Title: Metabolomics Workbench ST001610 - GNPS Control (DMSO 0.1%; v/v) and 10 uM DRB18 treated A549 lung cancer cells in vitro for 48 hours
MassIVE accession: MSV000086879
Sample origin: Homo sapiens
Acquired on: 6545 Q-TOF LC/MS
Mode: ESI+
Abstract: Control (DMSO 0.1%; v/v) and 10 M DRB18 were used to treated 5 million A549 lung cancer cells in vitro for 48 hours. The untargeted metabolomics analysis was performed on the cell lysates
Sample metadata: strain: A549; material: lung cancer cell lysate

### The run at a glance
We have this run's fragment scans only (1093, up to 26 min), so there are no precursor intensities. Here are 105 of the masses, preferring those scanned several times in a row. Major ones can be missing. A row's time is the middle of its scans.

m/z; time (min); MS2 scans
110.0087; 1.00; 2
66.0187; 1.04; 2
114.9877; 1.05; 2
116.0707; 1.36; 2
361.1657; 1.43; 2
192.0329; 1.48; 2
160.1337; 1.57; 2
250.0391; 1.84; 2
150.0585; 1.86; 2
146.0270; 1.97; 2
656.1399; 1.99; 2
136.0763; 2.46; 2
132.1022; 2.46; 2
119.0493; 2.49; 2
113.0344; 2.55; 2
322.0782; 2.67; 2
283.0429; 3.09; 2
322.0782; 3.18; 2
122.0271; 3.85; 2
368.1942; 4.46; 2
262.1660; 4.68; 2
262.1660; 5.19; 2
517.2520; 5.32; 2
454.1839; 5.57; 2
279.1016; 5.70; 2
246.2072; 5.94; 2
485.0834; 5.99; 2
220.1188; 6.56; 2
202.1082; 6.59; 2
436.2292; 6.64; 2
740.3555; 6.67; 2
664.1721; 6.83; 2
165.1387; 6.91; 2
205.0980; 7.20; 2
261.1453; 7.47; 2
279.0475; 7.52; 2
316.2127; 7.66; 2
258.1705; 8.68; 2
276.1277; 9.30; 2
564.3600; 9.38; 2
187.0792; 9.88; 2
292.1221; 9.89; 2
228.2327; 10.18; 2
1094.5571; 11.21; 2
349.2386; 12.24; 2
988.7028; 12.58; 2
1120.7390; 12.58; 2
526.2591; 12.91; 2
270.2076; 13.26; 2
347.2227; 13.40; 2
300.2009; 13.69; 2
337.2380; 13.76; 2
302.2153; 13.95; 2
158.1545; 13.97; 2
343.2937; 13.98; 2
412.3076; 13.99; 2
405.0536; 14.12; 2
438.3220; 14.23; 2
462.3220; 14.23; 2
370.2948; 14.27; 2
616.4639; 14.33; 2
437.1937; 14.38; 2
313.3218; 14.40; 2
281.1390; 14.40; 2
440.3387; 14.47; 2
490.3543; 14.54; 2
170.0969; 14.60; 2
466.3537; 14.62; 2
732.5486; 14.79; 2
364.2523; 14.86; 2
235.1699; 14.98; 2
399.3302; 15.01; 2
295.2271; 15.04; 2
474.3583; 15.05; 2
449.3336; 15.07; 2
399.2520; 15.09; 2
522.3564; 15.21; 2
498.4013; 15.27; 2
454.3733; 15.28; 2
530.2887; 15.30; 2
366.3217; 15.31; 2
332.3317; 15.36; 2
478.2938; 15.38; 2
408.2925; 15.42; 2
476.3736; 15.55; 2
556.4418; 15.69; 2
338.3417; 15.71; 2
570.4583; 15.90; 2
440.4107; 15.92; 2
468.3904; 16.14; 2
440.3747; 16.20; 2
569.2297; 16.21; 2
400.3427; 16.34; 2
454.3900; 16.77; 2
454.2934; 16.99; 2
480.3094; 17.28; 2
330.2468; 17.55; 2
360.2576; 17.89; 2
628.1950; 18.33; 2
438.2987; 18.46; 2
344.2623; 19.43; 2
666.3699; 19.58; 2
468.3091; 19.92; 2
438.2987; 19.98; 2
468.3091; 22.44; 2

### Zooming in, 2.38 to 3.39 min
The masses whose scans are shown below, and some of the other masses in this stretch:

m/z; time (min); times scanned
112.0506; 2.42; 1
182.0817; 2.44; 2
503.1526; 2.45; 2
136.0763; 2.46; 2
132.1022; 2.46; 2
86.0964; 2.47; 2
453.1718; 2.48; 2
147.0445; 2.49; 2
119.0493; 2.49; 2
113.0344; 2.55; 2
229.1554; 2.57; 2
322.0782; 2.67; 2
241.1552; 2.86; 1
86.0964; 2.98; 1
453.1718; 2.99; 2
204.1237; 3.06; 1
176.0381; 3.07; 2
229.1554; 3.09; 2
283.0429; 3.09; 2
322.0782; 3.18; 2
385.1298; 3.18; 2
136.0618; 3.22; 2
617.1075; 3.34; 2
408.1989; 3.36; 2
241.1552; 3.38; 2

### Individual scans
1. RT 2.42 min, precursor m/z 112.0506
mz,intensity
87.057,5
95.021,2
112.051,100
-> The ion is C4H6N3O+. A better scan would help confirm this.

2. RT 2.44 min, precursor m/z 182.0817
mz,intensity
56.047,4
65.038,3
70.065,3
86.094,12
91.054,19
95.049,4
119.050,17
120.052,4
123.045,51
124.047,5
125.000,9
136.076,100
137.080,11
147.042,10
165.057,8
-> [M+H]+, C9H11NO3, C(c1ccc(O)cc1)C(N)C(=O)O, Tyrosine [level 2]. (Organic acids and derivatives > Carboxylic acids and derivatives).
Peak formulas, by exact mass:
- m/z 91.054 C7H7+ loss of C2H5NO3
- m/z 95.049 C6H7O+ loss of C3H5NO2
- m/z 123.045 C7H7O2+ loss of C2H5NO
- m/z 136.076 C8H10NO+ loss of CH2O2

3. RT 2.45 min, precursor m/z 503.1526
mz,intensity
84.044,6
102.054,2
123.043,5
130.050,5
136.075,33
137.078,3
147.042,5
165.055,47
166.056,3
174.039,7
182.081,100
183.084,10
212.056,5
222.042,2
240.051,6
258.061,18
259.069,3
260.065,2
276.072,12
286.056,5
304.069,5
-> Best ion formula, uncertain: C20H27N2O13+.
Structure candidates for C20H26N2O13 [M+H]+, most likely first:
- O=C(O)CCC(NC(=O)C(O)C(O)C(O)C(O)C(=O)O)C(=O)NC(Cc1ccc(O)cc1)C(=O)O (in silico) (0.13)
- something else (0.87)
Peak formulas, by exact mass:
- m/z 84.044 C4H6NO+
- m/z 123.043 C7H7O2+
- m/z 130.050 C5H8NO3+
- m/z 136.075 C8H10NO+
- m/z 165.055 C9H9O3+
- m/z 174.039 C6H8NO5+
- m/z 182.081 C9H12NO3+
- m/z 212.056 C9H10NO5+
- m/z 240.051 C10H10NO6+
- m/z 258.061 C10H12NO7+
- m/z 276.072 C10H14NO8+
- m/z 286.056 C11H12NO8+

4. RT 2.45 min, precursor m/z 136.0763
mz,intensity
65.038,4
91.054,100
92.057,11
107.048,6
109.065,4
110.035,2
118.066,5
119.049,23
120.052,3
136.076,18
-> The ion is C8H10NO+. Likely class: Phenols. Possibly formed in the source.
Peak formulas, by exact mass:
- m/z 65.038 C5H5+ loss of C3H5NO
- m/z 91.054 C7H7+ loss of CH3NO
- m/z 109.065 C7H9O+ loss of HCN
- m/z 118.066 C8H8N+ loss of H2O
- m/z 119.049 C8H7O+ loss of NH3
- m/z 136.076 C8H10NO+ (precursor)

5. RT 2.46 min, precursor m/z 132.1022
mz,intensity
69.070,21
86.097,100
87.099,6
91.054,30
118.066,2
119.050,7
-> Losses from the precursor: CH2O2 to 86.097. By mass alone: 86.097 C5H12N+, 69.070 C5H9+. Commonly read as 86.097 (leucine or isoleucine immonium), though other structures fit.

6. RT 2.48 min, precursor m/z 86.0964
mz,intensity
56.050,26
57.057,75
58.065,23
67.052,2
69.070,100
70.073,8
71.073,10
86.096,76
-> The ion is C5H12N+.
Peak formulas, by exact mass:
- m/z 56.050 C3H6N+ loss of C2H6
- m/z 58.065 C3H8N+ loss of C2H4
- m/z 69.070 C5H9+ loss of NH3
- m/z 86.096 C5H12N+ (precursor)

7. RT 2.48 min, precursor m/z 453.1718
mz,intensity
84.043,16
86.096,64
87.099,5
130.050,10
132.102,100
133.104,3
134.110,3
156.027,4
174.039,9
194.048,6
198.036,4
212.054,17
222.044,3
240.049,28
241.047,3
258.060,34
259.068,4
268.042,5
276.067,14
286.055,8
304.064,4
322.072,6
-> Best ion formula, uncertain: C17H29N2O12+. Likely class: Carboxylic acids and derivatives.
Peak formulas, by exact mass:
- m/z 84.043 C4H6NO+
- m/z 86.096 C5H12N+
- m/z 130.050 C5H8NO3+
- m/z 132.102 C6H14NO2+
- m/z 174.039 C6H8NO5+
- m/z 240.049 C10H10NO6+
- m/z 258.060 C10H12NO7+

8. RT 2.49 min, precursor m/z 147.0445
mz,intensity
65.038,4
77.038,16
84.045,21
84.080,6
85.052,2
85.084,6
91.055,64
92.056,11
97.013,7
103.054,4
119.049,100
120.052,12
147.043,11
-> The ion is C9H7O2+. Possibly formed in the source.
Peak formulas, by exact mass:
- m/z 65.038 C5H5+ loss of C4H2O2
- m/z 77.038 C6H5+ loss of C3H2O2
- m/z 91.055 C7H7+ loss of C2O2
- m/z 119.049 C8H7O+ loss of CO
- m/z 147.043 C9H7O2+ (precursor)

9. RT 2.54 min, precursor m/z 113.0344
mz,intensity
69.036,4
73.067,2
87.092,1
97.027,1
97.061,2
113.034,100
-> Best ion formula, uncertain: C4H5N2O2+.

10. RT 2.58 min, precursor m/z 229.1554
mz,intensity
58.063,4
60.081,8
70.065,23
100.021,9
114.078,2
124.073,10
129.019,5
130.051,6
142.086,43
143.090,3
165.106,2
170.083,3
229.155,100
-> Best ion formula, uncertain: C11H21N2O3+. This spectrum alone may not be enough to confirm it.
Structure candidates for C11H20N2O3 [M]+, most likely first:
- Tmap, CC(C(=O)N1CCCC1C(=O)[O-])[N+](C)(C)C (0.49)
- something else (0.51)
Peak formulas, by exact mass:
- m/z 60.081 C3H10N+
- m/z 70.065 C4H8N+
- m/z 130.051 C5H8NO3+ loss of C6H13N
- m/z 142.086 C7H12NO2+ loss of C4H9NO
- m/z 229.155 C11H21N2O3+ (precursor)

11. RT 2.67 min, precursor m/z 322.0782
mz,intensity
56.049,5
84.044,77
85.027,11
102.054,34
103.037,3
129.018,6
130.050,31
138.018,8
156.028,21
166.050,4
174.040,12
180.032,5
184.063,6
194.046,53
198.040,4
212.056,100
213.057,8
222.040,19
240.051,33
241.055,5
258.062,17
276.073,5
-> Likely formula C11H15NO10 ([M+H]+, ion C11H16NO10+). Likely class: Carboxylic acids and derivatives.
Peak formulas, by exact mass:
- m/z 56.049 C3H6N+
- m/z 84.044 C4H6NO+
- m/z 102.054 C4H8NO2+
- m/z 129.018 C5H5O4+
- m/z 130.050 C5H8NO3+
- m/z 138.018 C6H4NO3+
- m/z 166.050 C8H8NO3+
- m/z 174.040 C6H8NO5+
- m/z 212.056 C9H10NO5+
- m/z 222.040 C10H8NO5+
- m/z 240.051 C10H10NO6+
- m/z 258.062 C10H12NO7+ loss of CH2O2 + H2O

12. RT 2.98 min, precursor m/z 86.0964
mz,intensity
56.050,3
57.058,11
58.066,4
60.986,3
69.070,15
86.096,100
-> Likely formula C5H11N ([M+H]+, ion C5H12N+).
Peak formulas, by exact mass:
- m/z 56.050 C3H6N+ loss of C2H6
- m/z 58.066 C3H8N+ loss of C2H4
- m/z 69.070 C5H9+ loss of NH3
- m/z 86.096 C5H12N+ (precursor)

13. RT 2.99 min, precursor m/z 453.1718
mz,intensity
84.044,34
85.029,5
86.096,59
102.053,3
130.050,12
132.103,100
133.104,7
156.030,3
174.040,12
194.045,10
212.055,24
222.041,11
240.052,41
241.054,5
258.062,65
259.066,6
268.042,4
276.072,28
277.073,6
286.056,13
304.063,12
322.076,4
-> Best ion formula, uncertain: C17H29N2O12+. Likely class: Carboxylic acids and derivatives.
Peak formulas, by exact mass:
- m/z 84.044 C4H6NO+
- m/z 86.096 C5H12N+
- m/z 130.050 C5H8NO3+
- m/z 132.103 C6H14NO2+
- m/z 174.040 C6H8NO5+
- m/z 194.045 C9H8NO4+
- m/z 212.055 C9H10NO5+
- m/z 240.052 C13H8N2O3+•
- m/z 276.072 C10H14NO8+
- m/z 322.076 C11H16NO10+

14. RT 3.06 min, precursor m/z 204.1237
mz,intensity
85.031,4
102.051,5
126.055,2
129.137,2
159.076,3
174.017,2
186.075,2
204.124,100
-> Best ion formula, uncertain: C9H18NO4+.

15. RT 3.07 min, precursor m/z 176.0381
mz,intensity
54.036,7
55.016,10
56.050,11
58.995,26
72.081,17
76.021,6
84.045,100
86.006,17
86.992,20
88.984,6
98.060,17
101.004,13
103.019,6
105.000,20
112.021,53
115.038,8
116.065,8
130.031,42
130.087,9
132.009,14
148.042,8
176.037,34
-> The ion is C6H10NO3S+. Likely class: Carboxylic acids and derivatives.
Structure candidates, most likely first:
- 2-acetyl-1,3-thiazolidine-4-carboxylic acid, CC(=O)C1NC(C(=O)O)CS1 as [M+H]+ (0.35)
- 2-(1,2-dihydroxyethyl)-1,3-thiazolidine-4-carboxylic acid, O=C(O)C1CSC(C(O)CO)N1 as [M+H-H2O]+ (0.04)
- O=CCC1NC(C(=O)O)CS1 as [M+H]+ (in silico) (0.03)
- something else (0.58)
Peak formulas, by exact mass:
- m/z 56.050 C3H6N+
- m/z 58.995 C2H3S+
- m/z 72.081 C4H10N+
- m/z 76.021 C2H6NS+
- m/z 84.045 C4H6NO+ loss of C2H4O2S
- m/z 86.006 C3H4NS+ loss of C3H6O3
- m/z 98.060 C5H8NO+ loss of CH2O2S
- m/z 105.000 C3H5O2S+ loss of C3H5NO
- m/z 112.021 C5H6NS+ loss of CH2O2 + H2O
- m/z 148.042 C5H10NO2S+ loss of CO
- m/z 176.037 C6H10NO3S+ (precursor)

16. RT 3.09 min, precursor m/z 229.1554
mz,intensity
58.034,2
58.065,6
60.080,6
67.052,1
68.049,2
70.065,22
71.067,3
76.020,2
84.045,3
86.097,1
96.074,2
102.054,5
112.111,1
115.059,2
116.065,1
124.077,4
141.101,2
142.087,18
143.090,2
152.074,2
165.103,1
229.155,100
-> Best ion formula, uncertain: C11H21N2O3+.
Peak formulas, by exact mass:
- m/z 58.065 C3H8N+
- m/z 60.080 C3H10N+
- m/z 68.049 C4H6N+
- m/z 70.065 C4H8N+
- m/z 84.045 C4H6NO+
- m/z 86.097 C5H12N+
- m/z 102.054 C4H8NO2+
- m/z 112.111 C7H14N+
- m/z 141.101 C7H13N2O+ loss of C4H8O2
- m/z 142.087 C7H12NO2+ loss of C4H9NO
- m/z 165.103 C9H13N2O+
- m/z 229.155 C11H21N2O3+ (precursor)

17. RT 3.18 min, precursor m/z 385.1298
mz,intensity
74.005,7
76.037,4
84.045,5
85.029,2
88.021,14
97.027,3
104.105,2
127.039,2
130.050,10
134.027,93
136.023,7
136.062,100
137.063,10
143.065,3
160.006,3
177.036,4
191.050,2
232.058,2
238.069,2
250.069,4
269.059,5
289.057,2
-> Tentative: S-adenosylhomocysteine (C14H20N6O5S, [M+H]+), C(SCCC(N)C(=O)O)C1OC(n2cnc3c(N)ncnc32)C(O)C1O, or a close isomer. Belongs to 5-deoxyribonucleosides.
Peak formulas, by exact mass:
- m/z 88.021 C3H6NS+
- m/z 134.027 C4H8NO2S+
- m/z 136.062 C5H6N5+

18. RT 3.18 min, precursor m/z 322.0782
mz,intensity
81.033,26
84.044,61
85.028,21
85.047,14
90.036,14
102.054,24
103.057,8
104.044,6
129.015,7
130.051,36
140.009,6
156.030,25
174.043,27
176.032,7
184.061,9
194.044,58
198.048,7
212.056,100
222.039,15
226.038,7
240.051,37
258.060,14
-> Likely formula C11H15NO10 ([M+H]+, ion C11H16NO10+). Likely class: Carboxylic acids and derivatives.
Peak formulas, by exact mass:
- m/z 81.033 C5H5O+
- m/z 84.044 C4H6NO+
- m/z 85.028 C4H5O2+
- m/z 102.054 C4H8NO2+
- m/z 156.030 C6H6NO4+
- m/z 184.061 C8H10NO4+
- m/z 194.044 C9H8NO4+
- m/z 212.056 C9H10NO5+
- m/z 222.039 C10H8NO5+
- m/z 240.051 C10H10NO6+
- m/z 258.060 C10H12NO7+ loss of CH2O2 + H2O

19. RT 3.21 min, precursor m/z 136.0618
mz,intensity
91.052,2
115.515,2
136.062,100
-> The ion is C5H6N5+. A better scan would help confirm this.

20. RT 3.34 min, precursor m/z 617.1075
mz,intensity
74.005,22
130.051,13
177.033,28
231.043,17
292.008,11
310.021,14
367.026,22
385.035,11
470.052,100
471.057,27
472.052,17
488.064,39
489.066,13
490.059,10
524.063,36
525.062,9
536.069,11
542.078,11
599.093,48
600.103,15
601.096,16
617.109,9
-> Losses from the precursor: H2O to 599.093, C5H7NO3 to 488.064.

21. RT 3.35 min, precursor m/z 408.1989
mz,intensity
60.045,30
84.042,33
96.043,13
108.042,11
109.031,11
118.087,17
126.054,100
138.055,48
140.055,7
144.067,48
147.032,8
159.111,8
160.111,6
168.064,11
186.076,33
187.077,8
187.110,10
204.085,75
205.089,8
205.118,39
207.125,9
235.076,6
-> Likely formula C16H29N3O9 ([M+H]+, ion C16H30N3O9+). Likely class: Organooxygen compounds.
Structure candidates for C16H29N3O9 [M+H]+, most likely first:
- CC(=O)NC1C(OCC(N)C(=O)NC(C(=O)O)C(C)C)OC(CO)C(O)C1O (in silico) (0.20)
- something else (0.80)
Peak formulas, by exact mass:
- m/z 60.045 C2H6NO+
- m/z 96.043 C5H6NO+
- m/z 118.087 C5H12NO2+
- m/z 126.054 C6H8NO2+
- m/z 138.055 C7H8NO2+
- m/z 140.055 C3H10NO5+
- m/z 160.111 C11H14N+
- m/z 186.076 C8H12NO4+
- m/z 187.110 C11H13N3+•
- m/z 205.118 C8H17N2O4+

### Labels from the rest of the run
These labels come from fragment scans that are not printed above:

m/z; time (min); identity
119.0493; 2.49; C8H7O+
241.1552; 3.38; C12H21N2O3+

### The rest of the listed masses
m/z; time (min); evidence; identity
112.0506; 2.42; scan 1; probably C4H6N3O+
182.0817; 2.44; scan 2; putatively Tyrosine, C9H11NO3 [M+H]+
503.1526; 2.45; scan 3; tentatively C20H27N2O13+
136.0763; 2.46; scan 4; C8H10NO+
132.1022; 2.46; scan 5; unknown
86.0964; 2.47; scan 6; C5H12N+
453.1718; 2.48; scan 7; tentatively C17H29N2O12+
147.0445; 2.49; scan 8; C9H7O2+
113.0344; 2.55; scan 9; tentatively C4H5N2O2+
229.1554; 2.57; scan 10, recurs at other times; tentatively C11H21N2O3+ (perhaps background, or a peak's tail)
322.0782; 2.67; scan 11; probably C11H15NO10 [M+H]+
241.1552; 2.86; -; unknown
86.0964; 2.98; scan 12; probably C5H11N [M+H]+
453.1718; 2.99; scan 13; tentatively C17H29N2O12+
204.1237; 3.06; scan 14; tentatively C9H18NO4+
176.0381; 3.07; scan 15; C6H10NO3S+
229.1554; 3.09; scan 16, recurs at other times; tentatively C11H21N2O3+ (perhaps background, or a peak's tail)
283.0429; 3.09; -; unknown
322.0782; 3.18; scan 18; probably C11H15NO10 [M+H]+
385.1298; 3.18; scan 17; tentatively S-adenosylhomocysteine or an isomer, C14H20N6O5S [M+H]+
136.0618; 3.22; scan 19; probably C5H6N5+
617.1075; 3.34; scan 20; unknown
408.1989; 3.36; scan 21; probably C16H29N3O9 [M+H]+